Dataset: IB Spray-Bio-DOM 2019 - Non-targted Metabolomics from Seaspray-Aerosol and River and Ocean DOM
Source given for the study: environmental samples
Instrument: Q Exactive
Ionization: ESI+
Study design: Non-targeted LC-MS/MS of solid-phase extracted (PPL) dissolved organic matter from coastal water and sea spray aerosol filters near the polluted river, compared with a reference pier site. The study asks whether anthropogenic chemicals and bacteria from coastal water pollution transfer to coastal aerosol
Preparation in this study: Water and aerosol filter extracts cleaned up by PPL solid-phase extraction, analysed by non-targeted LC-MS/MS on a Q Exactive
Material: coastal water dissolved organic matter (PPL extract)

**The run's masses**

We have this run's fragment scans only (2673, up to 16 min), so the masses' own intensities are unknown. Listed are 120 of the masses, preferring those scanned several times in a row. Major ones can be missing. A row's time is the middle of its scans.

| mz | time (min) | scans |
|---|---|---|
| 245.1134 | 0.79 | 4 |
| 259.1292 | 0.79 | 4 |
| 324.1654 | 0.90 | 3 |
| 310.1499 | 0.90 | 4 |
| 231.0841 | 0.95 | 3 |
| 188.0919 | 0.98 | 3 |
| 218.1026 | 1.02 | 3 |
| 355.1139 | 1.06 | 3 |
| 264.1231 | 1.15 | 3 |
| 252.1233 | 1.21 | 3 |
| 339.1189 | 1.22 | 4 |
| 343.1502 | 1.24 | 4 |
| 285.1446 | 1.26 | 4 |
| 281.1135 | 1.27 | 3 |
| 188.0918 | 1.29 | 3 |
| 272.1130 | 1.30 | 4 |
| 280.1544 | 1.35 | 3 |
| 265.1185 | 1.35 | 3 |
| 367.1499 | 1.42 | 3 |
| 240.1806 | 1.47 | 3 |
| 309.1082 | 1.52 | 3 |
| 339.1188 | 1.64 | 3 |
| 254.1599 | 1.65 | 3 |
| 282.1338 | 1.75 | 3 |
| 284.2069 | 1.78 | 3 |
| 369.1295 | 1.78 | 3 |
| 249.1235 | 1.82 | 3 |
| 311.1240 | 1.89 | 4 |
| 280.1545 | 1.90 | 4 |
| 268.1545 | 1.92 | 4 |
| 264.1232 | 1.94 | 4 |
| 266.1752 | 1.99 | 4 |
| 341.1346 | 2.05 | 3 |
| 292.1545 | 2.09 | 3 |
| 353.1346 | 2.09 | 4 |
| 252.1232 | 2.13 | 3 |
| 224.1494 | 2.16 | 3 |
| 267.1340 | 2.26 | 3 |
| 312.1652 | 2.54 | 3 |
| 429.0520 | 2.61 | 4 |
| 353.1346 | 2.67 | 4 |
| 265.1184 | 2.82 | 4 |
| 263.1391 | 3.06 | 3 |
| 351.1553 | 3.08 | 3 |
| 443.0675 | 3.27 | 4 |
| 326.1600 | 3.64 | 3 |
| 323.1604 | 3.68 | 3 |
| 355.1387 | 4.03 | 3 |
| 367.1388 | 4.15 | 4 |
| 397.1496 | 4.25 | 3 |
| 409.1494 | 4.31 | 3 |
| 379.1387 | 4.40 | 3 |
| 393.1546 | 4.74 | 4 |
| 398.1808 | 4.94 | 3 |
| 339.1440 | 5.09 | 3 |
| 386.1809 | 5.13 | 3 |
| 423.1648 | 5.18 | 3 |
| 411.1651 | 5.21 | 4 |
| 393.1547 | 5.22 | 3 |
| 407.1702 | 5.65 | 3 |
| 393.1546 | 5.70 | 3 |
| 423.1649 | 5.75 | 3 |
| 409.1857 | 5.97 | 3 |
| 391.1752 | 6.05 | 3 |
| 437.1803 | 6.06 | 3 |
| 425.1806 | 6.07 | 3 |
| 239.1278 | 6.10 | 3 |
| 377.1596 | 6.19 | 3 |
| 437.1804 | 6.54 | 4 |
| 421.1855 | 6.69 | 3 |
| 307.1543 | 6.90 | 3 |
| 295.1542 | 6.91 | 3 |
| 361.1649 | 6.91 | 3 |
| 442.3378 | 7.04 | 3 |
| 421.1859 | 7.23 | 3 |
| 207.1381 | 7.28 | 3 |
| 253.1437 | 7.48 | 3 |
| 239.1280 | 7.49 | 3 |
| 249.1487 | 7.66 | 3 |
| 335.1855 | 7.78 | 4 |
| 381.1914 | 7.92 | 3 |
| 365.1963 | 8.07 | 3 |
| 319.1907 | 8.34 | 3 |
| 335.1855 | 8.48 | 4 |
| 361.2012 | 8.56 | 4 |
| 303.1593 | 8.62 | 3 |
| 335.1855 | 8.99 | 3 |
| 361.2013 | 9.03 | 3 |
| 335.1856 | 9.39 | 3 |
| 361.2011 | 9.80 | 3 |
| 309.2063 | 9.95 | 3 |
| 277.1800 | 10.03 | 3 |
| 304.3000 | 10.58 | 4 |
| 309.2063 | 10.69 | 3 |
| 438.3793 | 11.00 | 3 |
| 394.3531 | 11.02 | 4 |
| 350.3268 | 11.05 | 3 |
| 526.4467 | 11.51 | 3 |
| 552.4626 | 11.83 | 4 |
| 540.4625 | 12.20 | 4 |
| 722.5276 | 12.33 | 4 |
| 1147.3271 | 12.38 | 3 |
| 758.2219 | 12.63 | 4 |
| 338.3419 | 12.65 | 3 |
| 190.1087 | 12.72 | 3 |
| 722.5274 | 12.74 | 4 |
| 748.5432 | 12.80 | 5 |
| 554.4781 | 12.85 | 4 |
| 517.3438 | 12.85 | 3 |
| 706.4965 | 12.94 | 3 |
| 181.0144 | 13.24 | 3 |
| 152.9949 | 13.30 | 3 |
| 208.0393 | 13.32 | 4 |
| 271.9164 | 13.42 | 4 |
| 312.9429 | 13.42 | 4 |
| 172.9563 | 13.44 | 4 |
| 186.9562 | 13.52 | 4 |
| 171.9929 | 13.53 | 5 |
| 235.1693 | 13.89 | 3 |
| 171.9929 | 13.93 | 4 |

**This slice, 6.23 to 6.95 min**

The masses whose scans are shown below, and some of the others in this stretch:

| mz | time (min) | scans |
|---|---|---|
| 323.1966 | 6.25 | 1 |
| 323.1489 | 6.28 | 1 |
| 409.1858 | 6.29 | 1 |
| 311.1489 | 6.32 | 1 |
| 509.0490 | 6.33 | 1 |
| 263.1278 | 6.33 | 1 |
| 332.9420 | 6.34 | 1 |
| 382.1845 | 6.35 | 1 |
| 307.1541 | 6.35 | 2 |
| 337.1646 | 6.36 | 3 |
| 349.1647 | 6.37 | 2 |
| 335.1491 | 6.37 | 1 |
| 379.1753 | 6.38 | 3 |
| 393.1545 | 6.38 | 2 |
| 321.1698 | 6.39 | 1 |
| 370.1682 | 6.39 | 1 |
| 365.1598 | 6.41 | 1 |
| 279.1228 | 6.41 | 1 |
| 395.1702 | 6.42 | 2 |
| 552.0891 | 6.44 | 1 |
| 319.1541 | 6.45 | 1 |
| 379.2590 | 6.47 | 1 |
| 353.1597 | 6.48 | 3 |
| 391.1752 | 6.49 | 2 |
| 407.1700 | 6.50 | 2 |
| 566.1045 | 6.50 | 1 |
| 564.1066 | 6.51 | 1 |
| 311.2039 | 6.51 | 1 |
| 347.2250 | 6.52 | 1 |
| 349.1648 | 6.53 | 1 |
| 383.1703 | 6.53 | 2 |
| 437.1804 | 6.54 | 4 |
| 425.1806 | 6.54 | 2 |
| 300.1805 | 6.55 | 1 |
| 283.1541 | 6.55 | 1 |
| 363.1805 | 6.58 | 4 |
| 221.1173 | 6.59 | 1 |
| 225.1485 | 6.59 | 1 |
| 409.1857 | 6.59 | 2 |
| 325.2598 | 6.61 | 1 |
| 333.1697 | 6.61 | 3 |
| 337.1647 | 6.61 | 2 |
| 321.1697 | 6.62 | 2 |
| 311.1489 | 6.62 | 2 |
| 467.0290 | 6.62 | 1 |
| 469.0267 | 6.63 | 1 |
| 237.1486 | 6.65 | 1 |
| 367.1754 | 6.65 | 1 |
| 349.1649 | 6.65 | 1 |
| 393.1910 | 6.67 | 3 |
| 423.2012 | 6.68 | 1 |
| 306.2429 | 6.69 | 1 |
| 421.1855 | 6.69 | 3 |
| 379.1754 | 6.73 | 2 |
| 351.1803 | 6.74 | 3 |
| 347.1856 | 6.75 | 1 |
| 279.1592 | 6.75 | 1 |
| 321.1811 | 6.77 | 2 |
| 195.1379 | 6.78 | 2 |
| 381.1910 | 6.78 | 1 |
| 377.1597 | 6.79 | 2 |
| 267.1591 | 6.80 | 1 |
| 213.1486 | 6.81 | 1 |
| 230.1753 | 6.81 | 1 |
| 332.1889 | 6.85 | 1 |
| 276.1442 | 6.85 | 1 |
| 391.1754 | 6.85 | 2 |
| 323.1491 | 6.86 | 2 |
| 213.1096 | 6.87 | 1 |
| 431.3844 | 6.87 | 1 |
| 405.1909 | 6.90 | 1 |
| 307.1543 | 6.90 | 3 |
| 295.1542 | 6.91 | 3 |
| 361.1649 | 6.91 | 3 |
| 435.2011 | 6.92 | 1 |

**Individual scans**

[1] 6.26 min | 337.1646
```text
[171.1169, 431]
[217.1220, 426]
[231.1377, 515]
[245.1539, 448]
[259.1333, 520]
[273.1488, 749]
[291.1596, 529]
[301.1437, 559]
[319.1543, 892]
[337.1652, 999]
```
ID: Ion C18H25O6+, likely [M+H]+ of C18H24O6; structure open.
Fragment ions:
m/z 337.1652 C18H25O6+ precursor
m/z 319.1543 C18H23O5+
m/z 301.1437 C18H21O4+
m/z 291.1596 C17H23O4+
m/z 273.1488 C17H21O3+
m/z 259.1333 C16H19O3+
m/z 245.1539 C16H21O2+
m/z 231.1377 C15H19O2+
m/z 217.1220 C14H17O2+
m/z 171.1169 C13H15+

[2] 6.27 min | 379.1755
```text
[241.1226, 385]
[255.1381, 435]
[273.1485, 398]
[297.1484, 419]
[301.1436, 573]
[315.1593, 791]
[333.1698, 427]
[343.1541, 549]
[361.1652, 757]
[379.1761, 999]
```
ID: Ion C20H27O7+, likely [M+H]+ of C20H26O7; structure open.
Fragment ions:
m/z 379.1761 C20H27O7+ precursor
m/z 361.1652 C20H25O6+
m/z 343.1541 C20H23O5+
m/z 333.1698 C19H25O5+
m/z 315.1593 C19H23O4+
m/z 301.1436 C18H21O4+
m/z 297.1484 C19H21O3+
m/z 273.1485 C17H21O3+
m/z 255.1381 C17H19O2+
m/z 241.1226 C16H17O2+

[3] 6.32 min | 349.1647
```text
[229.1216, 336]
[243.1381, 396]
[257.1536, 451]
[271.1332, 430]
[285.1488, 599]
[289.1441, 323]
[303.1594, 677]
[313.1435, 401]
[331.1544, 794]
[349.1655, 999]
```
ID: Ion formula C19H25O6+; adduct and structure open.
Fragment ions:
m/z 349.1655 C19H25O6+ precursor
m/z 331.1544 C19H23O5+
m/z 313.1435 C19H21O4+
m/z 303.1594 C18H23O4+
m/z 289.1441 C17H21O4+
m/z 285.1488 C18H21O3+
m/z 271.1332 C17H19O3+
m/z 257.1536 C17H21O2+
m/z 243.1381 C16H19O2+
m/z 229.1216 C15H17O2+

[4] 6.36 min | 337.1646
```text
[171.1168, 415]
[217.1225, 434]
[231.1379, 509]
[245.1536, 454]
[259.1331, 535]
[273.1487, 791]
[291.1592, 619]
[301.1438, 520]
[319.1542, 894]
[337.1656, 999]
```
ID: Ion C18H25O6+, likely [M+H]+ of C18H24O6; structure open.
Fragment ions:
m/z 337.1656 C18H25O6+ precursor
m/z 319.1542 C18H23O5+
m/z 301.1438 C18H21O4+
m/z 291.1592 C17H23O4+
m/z 273.1487 C17H21O3+
m/z 259.1331 C16H19O3+
m/z 245.1536 C16H21O2+
m/z 231.1379 C15H19O2+
m/z 217.1225 C14H17O2+
m/z 171.1168 C13H15+

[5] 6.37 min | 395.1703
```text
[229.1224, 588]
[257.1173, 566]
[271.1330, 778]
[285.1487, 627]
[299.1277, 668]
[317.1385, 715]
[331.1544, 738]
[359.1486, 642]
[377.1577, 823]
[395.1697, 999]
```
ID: Ion C20H27O8+, likely [M+H]+ of C20H26O8; structure open.
Fragment ions:
m/z 395.1697 C20H27O8+ precursor
m/z 359.1486 C20H23O6+
m/z 331.1544 C19H23O5+
m/z 317.1385 C18H21O5+
m/z 299.1277 C18H19O4+
m/z 285.1487 C18H21O3+
m/z 271.1330 C17H19O3+
m/z 257.1173 C16H17O3+
m/z 229.1224 C15H17O2+

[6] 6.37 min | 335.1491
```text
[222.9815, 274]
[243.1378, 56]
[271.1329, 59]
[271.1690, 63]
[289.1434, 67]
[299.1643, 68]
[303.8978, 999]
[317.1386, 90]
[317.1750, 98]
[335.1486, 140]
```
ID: Ion formula C18H23O6+; adduct and structure open. Some main peaks are unassigned, so the spectrum may be mixed.

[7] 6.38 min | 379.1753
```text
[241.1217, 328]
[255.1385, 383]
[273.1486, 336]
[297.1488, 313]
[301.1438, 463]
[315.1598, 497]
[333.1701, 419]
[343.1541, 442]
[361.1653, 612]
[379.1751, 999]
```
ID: Ion C20H27O7+, likely [M+H]+ of C20H26O7; structure open.
Fragment ions:
m/z 379.1751 C20H27O7+ precursor
m/z 361.1653 C20H25O6+
m/z 343.1541 C20H23O5+
m/z 333.1701 C19H25O5+
m/z 315.1598 C19H23O4+
m/z 301.1438 C18H21O4+
m/z 297.1488 C19H21O3+
m/z 273.1486 C17H21O3+
m/z 255.1385 C17H19O2+
m/z 241.1217 C16H17O2+

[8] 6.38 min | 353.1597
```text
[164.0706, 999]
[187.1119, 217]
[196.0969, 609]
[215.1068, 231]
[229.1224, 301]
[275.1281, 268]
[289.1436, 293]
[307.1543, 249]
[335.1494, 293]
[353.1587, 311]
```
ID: Tentative composition C18H25O7+.
Fragment ions:
m/z 353.1587 C18H25O7+ precursor
m/z 335.1494 C18H23O6+
m/z 307.1543 C17H23O5+
m/z 289.1436 C17H21O4+
m/z 275.1281 C16H19O4+
m/z 229.1224 C15H17O2+
m/z 215.1068 C14H15O2+
m/z 187.1119 C13H15O+

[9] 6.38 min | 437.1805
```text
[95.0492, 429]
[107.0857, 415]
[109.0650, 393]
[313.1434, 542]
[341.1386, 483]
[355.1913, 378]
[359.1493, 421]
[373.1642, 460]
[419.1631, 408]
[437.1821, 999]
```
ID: Ion C22H29O9+, likely [M+H]+ of C22H28O9; structure open. Class: Prenol lipids.
Fragment ions:
m/z 437.1821 C22H29O9+ precursor
m/z 373.1642 C21H25O6+
m/z 359.1493 C20H23O6+
m/z 341.1386 C20H21O5+
m/z 313.1434 C19H21O4+
m/z 109.0650 C7H9O+
m/z 107.0857 C8H11+
m/z 95.0492 C6H7O+

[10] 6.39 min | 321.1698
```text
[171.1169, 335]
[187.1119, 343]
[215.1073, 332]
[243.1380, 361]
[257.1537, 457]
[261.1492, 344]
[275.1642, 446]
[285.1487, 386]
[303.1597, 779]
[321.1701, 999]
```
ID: Ion formula C18H25O5+; adduct and structure open.
Fragment ions:
m/z 321.1701 C18H25O5+ precursor
m/z 303.1597 C18H23O4+
m/z 285.1487 C18H21O3+
m/z 275.1642 C17H23O3+
m/z 261.1492 C16H21O3+
m/z 257.1537 C17H21O2+
m/z 243.1380 C16H19O2+
m/z 215.1073 C14H15O2+
m/z 187.1119 C13H15O+
m/z 171.1169 C13H15+

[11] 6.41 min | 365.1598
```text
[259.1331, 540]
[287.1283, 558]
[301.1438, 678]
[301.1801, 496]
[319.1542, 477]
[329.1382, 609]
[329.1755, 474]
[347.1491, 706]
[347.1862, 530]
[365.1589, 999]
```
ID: Ion formula C19H25O7+; adduct and structure open.
Fragment ions:
m/z 365.1589 C19H25O7+ precursor
m/z 347.1491 C19H23O6+
m/z 329.1382 C19H21O5+
m/z 319.1542 C18H23O5+
m/z 301.1438 C18H21O4+
m/z 287.1283 C17H19O4+
m/z 259.1331 C16H19O3+

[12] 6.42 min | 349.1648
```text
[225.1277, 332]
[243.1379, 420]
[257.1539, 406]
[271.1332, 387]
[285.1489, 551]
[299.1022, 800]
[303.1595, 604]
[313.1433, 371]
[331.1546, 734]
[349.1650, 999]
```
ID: Ion formula C19H25O6+; adduct and structure open.
Fragment ions:
m/z 349.1650 C19H25O6+ precursor
m/z 331.1546 C19H23O5+
m/z 313.1433 C19H21O4+
m/z 303.1595 C18H23O4+
m/z 285.1489 C18H21O3+
m/z 271.1332 C17H19O3+
m/z 257.1539 C17H21O2+
m/z 243.1379 C16H19O2+
m/z 225.1277 C16H17O+

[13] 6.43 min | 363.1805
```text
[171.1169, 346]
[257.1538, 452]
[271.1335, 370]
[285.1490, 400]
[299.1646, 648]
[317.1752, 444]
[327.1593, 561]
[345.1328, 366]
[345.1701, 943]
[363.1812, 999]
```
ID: Ion C20H27O6+, likely [M+H]+ of C20H26O6; structure open.
Fragment ions:
m/z 363.1812 C20H27O6+ precursor
m/z 345.1701 C20H25O5+
m/z 327.1593 C20H23O4+
m/z 317.1752 C19H25O4+
m/z 299.1646 C19H23O3+
m/z 285.1490 C18H21O3+
m/z 271.1335 C17H19O3+
m/z 257.1538 C17H21O2+
m/z 171.1169 C13H15+

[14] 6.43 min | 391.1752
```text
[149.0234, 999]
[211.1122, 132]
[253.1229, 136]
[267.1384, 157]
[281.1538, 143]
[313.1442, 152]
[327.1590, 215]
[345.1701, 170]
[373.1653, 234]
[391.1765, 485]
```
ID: Ion formula C21H27O7+; adduct and structure open.
Fragment ions:
m/z 391.1765 C21H27O7+ precursor
m/z 373.1653 C21H25O6+
m/z 345.1701 C20H25O5+
m/z 327.1590 C20H23O4+
m/z 313.1442 C19H21O4+
m/z 281.1538 C19H21O2+
m/z 267.1384 C18H19O2+
m/z 253.1229 C17H17O2+
m/z 211.1122 C15H15O+
m/z 149.0234 C8H5O3+

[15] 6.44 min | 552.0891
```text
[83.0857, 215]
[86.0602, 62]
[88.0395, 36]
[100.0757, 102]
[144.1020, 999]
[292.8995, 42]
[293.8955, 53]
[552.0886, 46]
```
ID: Small ions: 144.1020 C7H14NO2+, 100.0757 C5H10NO+, 86.0602 C4H8NO+, 83.0857 C6H11+.

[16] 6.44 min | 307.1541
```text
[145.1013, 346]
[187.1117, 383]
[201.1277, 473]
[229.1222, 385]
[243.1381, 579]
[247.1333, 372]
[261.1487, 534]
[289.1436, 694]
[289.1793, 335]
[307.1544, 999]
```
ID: Ion formula C17H23O5+; adduct and structure open.
Fragment ions:
m/z 307.1544 C17H23O5+ precursor
m/z 289.1436 C17H21O4+
m/z 261.1487 C16H21O3+
m/z 247.1333 C15H19O3+
m/z 243.1381 C16H19O2+
m/z 229.1222 C15H17O2+
m/z 201.1277 C14H17O+
m/z 187.1117 C13H15O+
m/z 145.1013 C11H13+

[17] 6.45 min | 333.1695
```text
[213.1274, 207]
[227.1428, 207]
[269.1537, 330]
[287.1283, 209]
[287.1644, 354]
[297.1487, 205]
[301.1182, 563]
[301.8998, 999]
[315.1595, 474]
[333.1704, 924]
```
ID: Ion formula C19H25O5+; adduct and structure open.
Fragment ions:
m/z 333.1704 C19H25O5+ precursor
m/z 315.1595 C19H23O4+
m/z 297.1487 C19H21O3+
m/z 287.1644 C18H23O3+
m/z 287.1283 C17H19O4+
m/z 269.1537 C18H21O2+
m/z 227.1428 C16H19O+
m/z 213.1274 C15H17O+

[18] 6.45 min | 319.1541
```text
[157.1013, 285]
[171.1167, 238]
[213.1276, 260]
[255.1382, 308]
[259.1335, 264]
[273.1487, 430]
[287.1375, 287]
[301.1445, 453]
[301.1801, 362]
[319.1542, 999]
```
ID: Ion formula C18H23O5+; adduct and structure open.
Fragment ions:
m/z 319.1542 C18H23O5+ precursor
m/z 301.1445 C18H21O4+
m/z 273.1487 C17H21O3+
m/z 259.1335 C16H19O3+
m/z 255.1382 C17H19O2+
m/z 213.1276 C15H17O+
m/z 171.1167 C13H15+
m/z 157.1013 C12H13+

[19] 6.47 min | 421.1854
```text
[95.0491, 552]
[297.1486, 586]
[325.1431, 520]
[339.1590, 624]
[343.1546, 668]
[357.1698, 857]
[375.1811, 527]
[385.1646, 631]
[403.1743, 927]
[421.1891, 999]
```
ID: Ion C22H29O8+, likely [M+H]+ of C22H28O8; structure open.
Ranked candidates for C22H28O8 [M+H]+:
0.10 CC1CC12C(=O)C1=C(C(=O)C2O)C2(C)CCCC(C)(CC(=O)O)C2C(O)C1OC=O
0.90 not listed
Fragment ions:
m/z 421.1891 C22H29O8+ precursor
m/z 403.1743 C22H27O7+
m/z 385.1646 C22H25O6+
m/z 375.1811 C21H27O6+
m/z 357.1698 C21H25O5+
m/z 343.1546 C20H23O5+
m/z 339.1590 C21H23O4+
m/z 325.1431 C20H21O4+
m/z 297.1486 C19H21O3+
m/z 95.0491 C6H7O+

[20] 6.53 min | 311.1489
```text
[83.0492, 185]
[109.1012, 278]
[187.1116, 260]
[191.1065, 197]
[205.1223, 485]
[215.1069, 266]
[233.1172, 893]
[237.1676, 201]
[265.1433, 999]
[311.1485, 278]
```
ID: Ion C16H23O6+, likely [M+H]+ of C16H22O6; structure open.
Fragment ions:
m/z 311.1485 C16H23O6+ precursor
m/z 265.1433 C15H21O4+
m/z 233.1172 C14H17O3+
m/z 215.1069 C14H15O2+
m/z 205.1223 C13H17O2+
m/z 191.1065 C12H15O2+
m/z 187.1116 C13H15O+
m/z 109.1012 C8H13+
m/z 83.0492 C5H7O+

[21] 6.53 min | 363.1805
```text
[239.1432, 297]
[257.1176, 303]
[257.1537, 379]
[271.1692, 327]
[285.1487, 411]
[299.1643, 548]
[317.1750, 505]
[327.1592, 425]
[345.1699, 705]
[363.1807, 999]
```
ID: Ion formula C20H27O6+; adduct and structure open.
Fragment ions:
m/z 363.1807 C20H27O6+ precursor
m/z 345.1699 C20H25O5+
m/z 327.1592 C20H23O4+
m/z 317.1750 C19H25O4+
m/z 299.1643 C19H23O3+
m/z 285.1487 C18H21O3+
m/z 271.1692 C18H23O2+
m/z 257.1537 C17H21O2+
m/z 257.1176 C16H17O3+
m/z 239.1432 C17H19O+

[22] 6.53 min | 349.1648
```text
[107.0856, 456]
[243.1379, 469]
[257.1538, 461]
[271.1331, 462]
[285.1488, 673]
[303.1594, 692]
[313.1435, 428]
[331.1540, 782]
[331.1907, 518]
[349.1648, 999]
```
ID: Ion formula C19H25O6+; adduct and structure open.
Fragment ions:
m/z 349.1648 C19H25O6+ precursor
m/z 331.1540 C19H23O5+
m/z 313.1435 C19H21O4+
m/z 303.1594 C18H23O4+
m/z 285.1488 C18H21O3+
m/z 271.1331 C17H19O3+
m/z 257.1538 C17H21O2+
m/z 243.1379 C16H19O2+
m/z 107.0856 C8H11+

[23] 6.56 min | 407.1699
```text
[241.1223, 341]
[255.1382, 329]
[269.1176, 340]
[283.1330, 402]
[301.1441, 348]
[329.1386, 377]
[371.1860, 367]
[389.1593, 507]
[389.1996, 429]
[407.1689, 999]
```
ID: Ion formula C21H27O8+; adduct and structure open.
Fragment ions:
m/z 407.1689 C21H27O8+ precursor
m/z 389.1593 C21H25O7+
m/z 329.1386 C19H21O5+
m/z 301.1441 C18H21O4+
m/z 283.1330 C18H19O3+
m/z 269.1176 C17H17O3+
m/z 255.1382 C17H19O2+
m/z 241.1223 C16H17O2+

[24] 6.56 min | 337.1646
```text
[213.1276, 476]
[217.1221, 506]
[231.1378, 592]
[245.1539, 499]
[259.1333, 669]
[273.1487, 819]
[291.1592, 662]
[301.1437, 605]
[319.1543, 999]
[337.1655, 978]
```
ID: Ion C18H25O6+, likely [M+H]+ of C18H24O6; structure open.
Fragment ions:
m/z 337.1655 C18H25O6+ precursor
m/z 319.1543 C18H23O5+
m/z 301.1437 C18H21O4+
m/z 291.1592 C17H23O4+
m/z 273.1487 C17H21O3+
m/z 259.1333 C16H19O3+
m/z 245.1539 C16H21O2+
m/z 231.1378 C15H19O2+
m/z 217.1221 C14H17O2+
m/z 213.1276 C15H17O+

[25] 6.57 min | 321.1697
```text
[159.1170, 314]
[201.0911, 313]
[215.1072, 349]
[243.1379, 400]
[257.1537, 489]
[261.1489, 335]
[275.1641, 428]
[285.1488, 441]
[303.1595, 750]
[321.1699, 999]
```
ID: Ion C18H25O5+, likely [M+H]+ of C18H24O5; structure open.
Fragment ions:
m/z 321.1699 C18H25O5+ precursor
m/z 303.1595 C18H23O4+
m/z 285.1488 C18H21O3+
m/z 275.1641 C17H23O3+
m/z 261.1489 C16H21O3+
m/z 257.1537 C17H21O2+
m/z 243.1379 C16H19O2+
m/z 215.1072 C14H15O2+
m/z 201.0911 C13H13O2+
m/z 159.1170 C12H15+

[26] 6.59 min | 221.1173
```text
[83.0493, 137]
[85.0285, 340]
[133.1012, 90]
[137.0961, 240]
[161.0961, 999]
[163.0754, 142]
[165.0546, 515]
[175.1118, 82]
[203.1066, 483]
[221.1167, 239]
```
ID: Ion formula C13H17O3+; adduct and structure open.
Fragment ions:
m/z 221.1167 C13H17O3+ precursor
m/z 203.1066 C13H15O2+
m/z 175.1118 C12H15O+
m/z 165.0546 C9H9O3+
m/z 163.0754 C10H11O2+
m/z 161.0961 C11H13O+
m/z 137.0961 C9H13O+
m/z 133.1012 C10H13+
m/z 85.0285 C4H5O2+
m/z 83.0493 C5H7O+

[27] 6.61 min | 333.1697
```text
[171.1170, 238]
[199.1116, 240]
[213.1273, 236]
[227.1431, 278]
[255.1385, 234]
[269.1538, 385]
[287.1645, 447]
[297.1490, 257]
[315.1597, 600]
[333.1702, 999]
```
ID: Ion formula C19H25O5+; adduct and structure open.
Fragment ions:
m/z 333.1702 C19H25O5+ precursor
m/z 315.1597 C19H23O4+
m/z 297.1490 C19H21O3+
m/z 287.1645 C18H23O3+
m/z 269.1538 C18H21O2+
m/z 255.1385 C17H19O2+
m/z 227.1431 C16H19O+
m/z 213.1273 C15H17O+
m/z 199.1116 C14H15O+
m/z 171.1170 C13H15+

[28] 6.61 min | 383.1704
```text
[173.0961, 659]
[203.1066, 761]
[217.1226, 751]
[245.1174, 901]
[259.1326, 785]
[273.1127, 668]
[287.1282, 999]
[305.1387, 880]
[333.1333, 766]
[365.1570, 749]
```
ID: Ion C19H27O8+, likely [M+H]+ of C19H26O8; structure open.
Fragment ions:
m/z 333.1333 C18H21O6+
m/z 305.1387 C17H21O5+
m/z 287.1282 C17H19O4+
m/z 273.1127 C16H17O4+
m/z 259.1326 C16H19O3+
m/z 245.1174 C15H17O3+
m/z 217.1226 C14H17O2+
m/z 203.1066 C13H15O2+
m/z 173.0961 C12H13O+

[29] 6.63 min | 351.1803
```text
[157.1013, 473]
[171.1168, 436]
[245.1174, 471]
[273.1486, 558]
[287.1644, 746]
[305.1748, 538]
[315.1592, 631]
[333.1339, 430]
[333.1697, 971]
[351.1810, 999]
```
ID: Ion C19H27O6+, likely [M+H]+ of C19H26O6; structure open.
Fragment ions:
m/z 351.1810 C19H27O6+ precursor
m/z 333.1697 C19H25O5+
m/z 315.1592 C19H23O4+
m/z 305.1748 C18H25O4+
m/z 287.1644 C18H23O3+
m/z 273.1486 C17H21O3+
m/z 245.1174 C15H17O3+
m/z 171.1168 C13H15+
m/z 157.1013 C12H13+

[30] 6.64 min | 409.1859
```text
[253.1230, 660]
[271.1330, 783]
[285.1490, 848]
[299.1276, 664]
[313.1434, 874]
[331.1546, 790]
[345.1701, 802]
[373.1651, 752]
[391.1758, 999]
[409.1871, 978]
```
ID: Ion C21H29O8+, likely [M+H]+ of C21H28O8; structure open.
Fragment ions:
m/z 409.1871 C21H29O8+ precursor
m/z 391.1758 C21H27O7+
m/z 373.1651 C21H25O6+
m/z 345.1701 C20H25O5+
m/z 331.1546 C19H23O5+
m/z 313.1434 C19H21O4+
m/z 299.1276 C18H19O4+
m/z 285.1490 C18H21O3+
m/z 271.1330 C17H19O3+

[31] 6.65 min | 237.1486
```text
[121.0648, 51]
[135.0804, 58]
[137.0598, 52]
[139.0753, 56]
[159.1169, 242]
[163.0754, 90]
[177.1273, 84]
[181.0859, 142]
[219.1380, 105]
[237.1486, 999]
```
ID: Ion C14H21O3+, likely [M+H]+ of C14H20O3; structure open.
Fragment ions:
m/z 237.1486 C14H21O3+ precursor
m/z 219.1380 C14H19O2+
m/z 181.0859 C10H13O3+
m/z 177.1273 C12H17O+
m/z 163.0754 C10H11O2+
m/z 159.1169 C12H15+
m/z 139.0753 C8H11O2+
m/z 137.0598 C8H9O2+
m/z 135.0804 C9H11O+
m/z 121.0648 C8H9O+

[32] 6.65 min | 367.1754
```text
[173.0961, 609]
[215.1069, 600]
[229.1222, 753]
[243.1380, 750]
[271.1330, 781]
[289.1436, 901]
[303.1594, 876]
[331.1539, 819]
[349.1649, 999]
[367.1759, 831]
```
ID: Ion C19H27O7+, likely [M+H]+ of C19H26O7; structure open.
Fragment ions:
m/z 367.1759 C19H27O7+ precursor
m/z 349.1649 C19H25O6+
m/z 331.1539 C19H23O5+
m/z 303.1594 C18H23O4+
m/z 289.1436 C17H21O4+
m/z 271.1330 C17H19O3+
m/z 243.1380 C16H19O2+
m/z 229.1222 C15H17O2+
m/z 215.1069 C14H15O2+
m/z 173.0961 C12H13O+

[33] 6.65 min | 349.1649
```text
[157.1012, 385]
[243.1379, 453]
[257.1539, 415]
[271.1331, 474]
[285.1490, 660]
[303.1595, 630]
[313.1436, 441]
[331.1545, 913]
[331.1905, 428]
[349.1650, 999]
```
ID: Ion formula C19H25O6+; adduct and structure open.
Fragment ions:
m/z 349.1650 C19H25O6+ precursor
m/z 331.1545 C19H23O5+
m/z 313.1436 C19H21O4+
m/z 303.1595 C18H23O4+
m/z 285.1490 C18H21O3+
m/z 271.1331 C17H19O3+
m/z 257.1539 C17H21O2+
m/z 243.1379 C16H19O2+
m/z 157.1012 C12H13+

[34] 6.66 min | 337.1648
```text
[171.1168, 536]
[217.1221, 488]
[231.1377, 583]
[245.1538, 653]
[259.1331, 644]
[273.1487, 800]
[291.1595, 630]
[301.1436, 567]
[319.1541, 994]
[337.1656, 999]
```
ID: Ion C18H25O6+, likely [M+H]+ of C18H24O6; structure open.
Fragment ions:
m/z 337.1656 C18H25O6+ precursor
m/z 319.1541 C18H23O5+
m/z 301.1436 C18H21O4+
m/z 291.1595 C17H23O4+
m/z 273.1487 C17H21O3+
m/z 259.1331 C16H19O3+
m/z 245.1538 C16H21O2+
m/z 231.1377 C15H19O2+
m/z 217.1221 C14H17O2+
m/z 171.1168 C13H15+

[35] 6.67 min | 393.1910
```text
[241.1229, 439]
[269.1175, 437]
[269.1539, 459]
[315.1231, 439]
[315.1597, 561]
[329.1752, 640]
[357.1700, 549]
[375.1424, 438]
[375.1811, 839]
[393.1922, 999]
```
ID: Ion C21H29O7+, likely [M+H]+ of C21H28O7; structure open.
Fragment ions:
m/z 393.1922 C21H29O7+ precursor
m/z 375.1811 C21H27O6+
m/z 357.1700 C21H25O5+
m/z 329.1752 C20H25O4+
m/z 315.1597 C19H23O4+
m/z 315.1231 C18H19O5+
m/z 269.1539 C18H21O2+
m/z 241.1229 C16H17O2+

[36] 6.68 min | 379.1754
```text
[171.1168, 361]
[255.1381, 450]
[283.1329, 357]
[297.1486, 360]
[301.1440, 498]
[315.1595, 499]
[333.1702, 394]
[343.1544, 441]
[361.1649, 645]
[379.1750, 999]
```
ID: Ion C20H27O7+, likely [M+H]+ of C20H26O7; structure open.
Fragment ions:
m/z 379.1750 C20H27O7+ precursor
m/z 361.1649 C20H25O6+
m/z 343.1544 C20H23O5+
m/z 333.1702 C19H25O5+
m/z 315.1595 C19H23O4+
m/z 301.1440 C18H21O4+
m/z 297.1486 C19H21O3+
m/z 283.1329 C18H19O3+
m/z 255.1381 C17H19O2+
m/z 171.1168 C13H15+

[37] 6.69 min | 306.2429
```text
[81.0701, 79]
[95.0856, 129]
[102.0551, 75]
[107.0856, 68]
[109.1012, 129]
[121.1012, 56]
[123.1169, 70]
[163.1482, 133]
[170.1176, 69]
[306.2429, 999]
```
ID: Ion formula C19H32NO2+; adduct and structure open.
Fragment ions:
m/z 306.2429 C19H32NO2+ precursor
m/z 170.1176 C9H16NO2+
m/z 163.1482 C12H19+
m/z 123.1169 C9H15+
m/z 121.1012 C9H13+
m/z 109.1012 C8H13+
m/z 107.0856 C8H11+
m/z 102.0551 C4H8NO2+
m/z 95.0856 C7H11+
m/z 81.0701 C6H9+

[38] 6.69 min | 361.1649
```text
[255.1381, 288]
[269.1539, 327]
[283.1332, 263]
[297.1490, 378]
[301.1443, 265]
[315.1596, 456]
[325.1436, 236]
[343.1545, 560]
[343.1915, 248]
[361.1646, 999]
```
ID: Ion formula C20H25O6+; adduct and structure open.
Fragment ions:
m/z 361.1646 C20H25O6+ precursor
m/z 343.1545 C20H23O5+
m/z 325.1436 C20H21O4+
m/z 315.1596 C19H23O4+
m/z 301.1443 C18H21O4+
m/z 297.1490 C19H21O3+
m/z 283.1332 C18H19O3+
m/z 269.1539 C18H21O2+
m/z 255.1381 C17H19O2+

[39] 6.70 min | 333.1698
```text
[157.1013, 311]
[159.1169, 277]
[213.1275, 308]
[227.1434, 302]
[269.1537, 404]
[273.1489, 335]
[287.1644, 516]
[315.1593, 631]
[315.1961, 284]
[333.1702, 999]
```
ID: Ion formula C19H25O5+; adduct and structure open.
Fragment ions:
m/z 333.1702 C19H25O5+ precursor
m/z 315.1593 C19H23O4+
m/z 287.1644 C18H23O3+
m/z 273.1489 C17H21O3+
m/z 269.1537 C18H21O2+
m/z 227.1434 C16H19O+
m/z 213.1275 C15H17O+
m/z 159.1169 C12H15+
m/z 157.1013 C12H13+

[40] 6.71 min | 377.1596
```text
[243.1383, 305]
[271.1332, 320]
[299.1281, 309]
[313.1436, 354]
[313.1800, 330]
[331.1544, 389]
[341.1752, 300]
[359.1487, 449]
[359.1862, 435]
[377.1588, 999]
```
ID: Ion formula C20H25O7+; adduct and structure open.
Fragment ions:
m/z 377.1588 C20H25O7+ precursor
m/z 359.1487 C20H23O6+
m/z 331.1544 C19H23O5+
m/z 313.1436 C19H21O4+
m/z 299.1281 C18H19O4+
m/z 271.1332 C17H19O3+
m/z 243.1383 C16H19O2+

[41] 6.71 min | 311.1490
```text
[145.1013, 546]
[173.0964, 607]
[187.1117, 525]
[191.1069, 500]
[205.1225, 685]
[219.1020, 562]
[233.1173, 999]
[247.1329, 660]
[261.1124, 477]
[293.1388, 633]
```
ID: Ion C16H23O6+, likely [M+H]+ of C16H22O6; structure open.
Fragment ions:
m/z 293.1388 C16H21O5+
m/z 261.1124 C15H17O4+
m/z 247.1329 C15H19O3+
m/z 233.1173 C14H17O3+
m/z 219.1020 C13H15O3+
m/z 205.1225 C13H17O2+
m/z 191.1069 C12H15O2+
m/z 187.1117 C13H15O+
m/z 173.0964 C12H13O+
m/z 145.1013 C11H13+

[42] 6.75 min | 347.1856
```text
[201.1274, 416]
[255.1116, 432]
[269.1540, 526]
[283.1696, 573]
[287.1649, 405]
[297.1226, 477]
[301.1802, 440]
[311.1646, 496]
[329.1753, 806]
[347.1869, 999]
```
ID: Ion formula C20H27O5+; adduct and structure open.
Fragment ions:
m/z 347.1869 C20H27O5+ precursor
m/z 329.1753 C20H25O4+
m/z 311.1646 C20H23O3+
m/z 301.1802 C19H25O3+
m/z 287.1649 C18H23O3+
m/z 283.1696 C19H23O2+
m/z 269.1540 C18H21O2+
m/z 201.1274 C14H17O+

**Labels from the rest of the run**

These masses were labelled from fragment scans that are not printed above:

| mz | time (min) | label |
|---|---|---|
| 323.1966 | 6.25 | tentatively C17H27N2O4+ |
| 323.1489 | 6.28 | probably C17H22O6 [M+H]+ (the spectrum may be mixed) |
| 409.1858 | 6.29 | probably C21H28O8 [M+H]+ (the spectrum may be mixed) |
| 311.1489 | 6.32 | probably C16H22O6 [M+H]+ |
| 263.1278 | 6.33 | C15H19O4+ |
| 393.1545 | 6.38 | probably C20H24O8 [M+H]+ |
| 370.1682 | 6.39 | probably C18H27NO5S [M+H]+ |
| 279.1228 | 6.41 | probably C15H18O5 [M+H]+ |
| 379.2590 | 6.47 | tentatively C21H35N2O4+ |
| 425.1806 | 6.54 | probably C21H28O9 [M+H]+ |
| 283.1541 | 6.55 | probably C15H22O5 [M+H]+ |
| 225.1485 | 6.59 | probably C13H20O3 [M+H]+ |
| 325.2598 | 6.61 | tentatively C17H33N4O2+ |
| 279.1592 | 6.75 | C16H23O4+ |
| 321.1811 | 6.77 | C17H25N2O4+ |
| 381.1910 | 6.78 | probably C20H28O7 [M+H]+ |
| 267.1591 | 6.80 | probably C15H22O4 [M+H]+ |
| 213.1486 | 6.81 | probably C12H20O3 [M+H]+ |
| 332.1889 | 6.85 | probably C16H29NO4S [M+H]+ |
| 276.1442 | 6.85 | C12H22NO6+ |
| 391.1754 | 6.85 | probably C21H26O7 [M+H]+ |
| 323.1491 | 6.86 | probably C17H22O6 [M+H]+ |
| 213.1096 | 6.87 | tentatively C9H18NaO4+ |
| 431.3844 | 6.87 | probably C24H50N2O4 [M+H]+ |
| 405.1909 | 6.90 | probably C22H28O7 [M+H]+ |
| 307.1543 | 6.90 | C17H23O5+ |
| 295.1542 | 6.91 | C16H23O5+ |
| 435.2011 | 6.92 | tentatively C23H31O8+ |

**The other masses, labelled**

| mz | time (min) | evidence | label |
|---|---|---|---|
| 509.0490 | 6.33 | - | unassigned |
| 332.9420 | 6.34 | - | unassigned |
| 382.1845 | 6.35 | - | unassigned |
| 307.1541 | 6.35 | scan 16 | C17H23O5+ |
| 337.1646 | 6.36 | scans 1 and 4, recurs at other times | probably C18H24O6 [M+H]+ (perhaps background, or a peak's tail) |
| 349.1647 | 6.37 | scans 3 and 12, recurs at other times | C19H25O6+ (perhaps background, or a peak's tail) |
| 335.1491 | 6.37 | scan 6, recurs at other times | probably C18H23O6+ (the spectrum may be mixed) (perhaps background, or a peak's tail) |
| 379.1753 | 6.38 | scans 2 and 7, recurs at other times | probably C20H26O7 [M+H]+ (perhaps background, or a peak's tail) |
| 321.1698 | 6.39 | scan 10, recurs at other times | C18H25O5+ (perhaps background, or a peak's tail) |
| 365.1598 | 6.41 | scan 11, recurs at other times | C19H25O7+ (perhaps background, or a peak's tail) |
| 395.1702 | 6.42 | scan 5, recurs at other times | probably C20H26O8 [M+H]+ (perhaps background, or a peak's tail) |
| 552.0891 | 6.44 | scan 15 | unassigned |
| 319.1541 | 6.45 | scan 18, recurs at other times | C18H23O5+ (perhaps background, or a peak's tail) |
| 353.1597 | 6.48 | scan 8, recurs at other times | tentatively C18H25O7+ (perhaps background, or a peak's tail) |
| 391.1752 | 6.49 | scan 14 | C21H27O7+ |
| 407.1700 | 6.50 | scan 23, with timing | probably [M+H-H2O]+ of the molecule that gives 425.1806 (C21H28O9) |
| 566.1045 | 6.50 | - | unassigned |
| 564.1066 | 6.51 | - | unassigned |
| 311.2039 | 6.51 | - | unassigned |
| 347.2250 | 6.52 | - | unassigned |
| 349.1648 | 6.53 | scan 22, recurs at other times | C19H25O6+ (perhaps background, or a peak's tail) |
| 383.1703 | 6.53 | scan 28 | probably C19H26O8 [M+H]+ |
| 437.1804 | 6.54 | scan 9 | probably C22H28O9 [M+H]+ |
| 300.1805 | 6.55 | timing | probably [M+NH4]+ of the molecule that gives 283.1541 (C15H22O5) |
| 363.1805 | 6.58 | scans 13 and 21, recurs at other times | probably C20H26O6 [M+H]+ (perhaps background, or a peak's tail) |
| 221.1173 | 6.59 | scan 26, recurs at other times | C13H17O3+ (perhaps background, or a peak's tail) |
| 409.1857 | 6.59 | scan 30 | probably C21H28O8 [M+H]+ |
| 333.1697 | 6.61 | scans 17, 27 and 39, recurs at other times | C19H25O5+ (perhaps background, or a peak's tail) |
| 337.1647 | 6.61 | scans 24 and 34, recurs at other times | probably C18H24O6 [M+H]+ (perhaps background, or a peak's tail) |
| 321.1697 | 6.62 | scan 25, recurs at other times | probably C18H24O5 [M+H]+ (perhaps background, or a peak's tail) |
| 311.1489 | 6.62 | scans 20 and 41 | probably C16H22O6 [M+H]+ |
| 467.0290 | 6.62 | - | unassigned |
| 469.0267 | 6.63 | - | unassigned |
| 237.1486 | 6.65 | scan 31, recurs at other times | probably C14H20O3 [M+H]+ (perhaps background, or a peak's tail) |
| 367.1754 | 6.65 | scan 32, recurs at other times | probably C19H26O7 [M+H]+ (perhaps background, or a peak's tail) |
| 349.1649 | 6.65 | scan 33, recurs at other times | C19H25O6+ (perhaps background, or a peak's tail) |
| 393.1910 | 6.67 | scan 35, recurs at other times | probably C21H28O7 [M+H]+ (perhaps background, or a peak's tail) |
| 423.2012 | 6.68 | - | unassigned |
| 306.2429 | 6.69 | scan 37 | C19H32NO2+ |
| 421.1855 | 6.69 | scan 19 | probably C22H28O8 [M+H]+ |
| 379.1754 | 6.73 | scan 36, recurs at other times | probably C20H26O7 [M+H]+ (perhaps background, or a peak's tail) |
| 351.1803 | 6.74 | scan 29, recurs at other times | probably C19H26O6 [M+H]+ (perhaps background, or a peak's tail) |
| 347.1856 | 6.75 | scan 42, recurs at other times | C20H27O5+ (perhaps background, or a peak's tail) |
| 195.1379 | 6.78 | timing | probably [M+H-H2O]+ of the molecule that gives 213.1486 (C12H20O3) |
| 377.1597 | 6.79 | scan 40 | C20H25O7+ |
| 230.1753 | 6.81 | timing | probably [M+NH4]+ of the molecule that gives 213.1486 (C12H20O3) |
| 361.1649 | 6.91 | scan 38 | C20H25O6+ |

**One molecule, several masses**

- At 6.54 min, 2 masses probably come from one molecule, C21H28O9: 425.1806 [M+H]+ and 407.1700 [M+H-H2O]+.
- At 6.55 min, 2 masses probably come from one molecule, C15H22O5: 283.1541 [M+H]+ and 300.1805 [M+NH4]+.
- At 6.81 min, 3 masses probably come from one molecule, C12H20O3: 213.1486 [M+H]+, 230.1753 [M+NH4]+ and 195.1379 [M+H-H2O]+.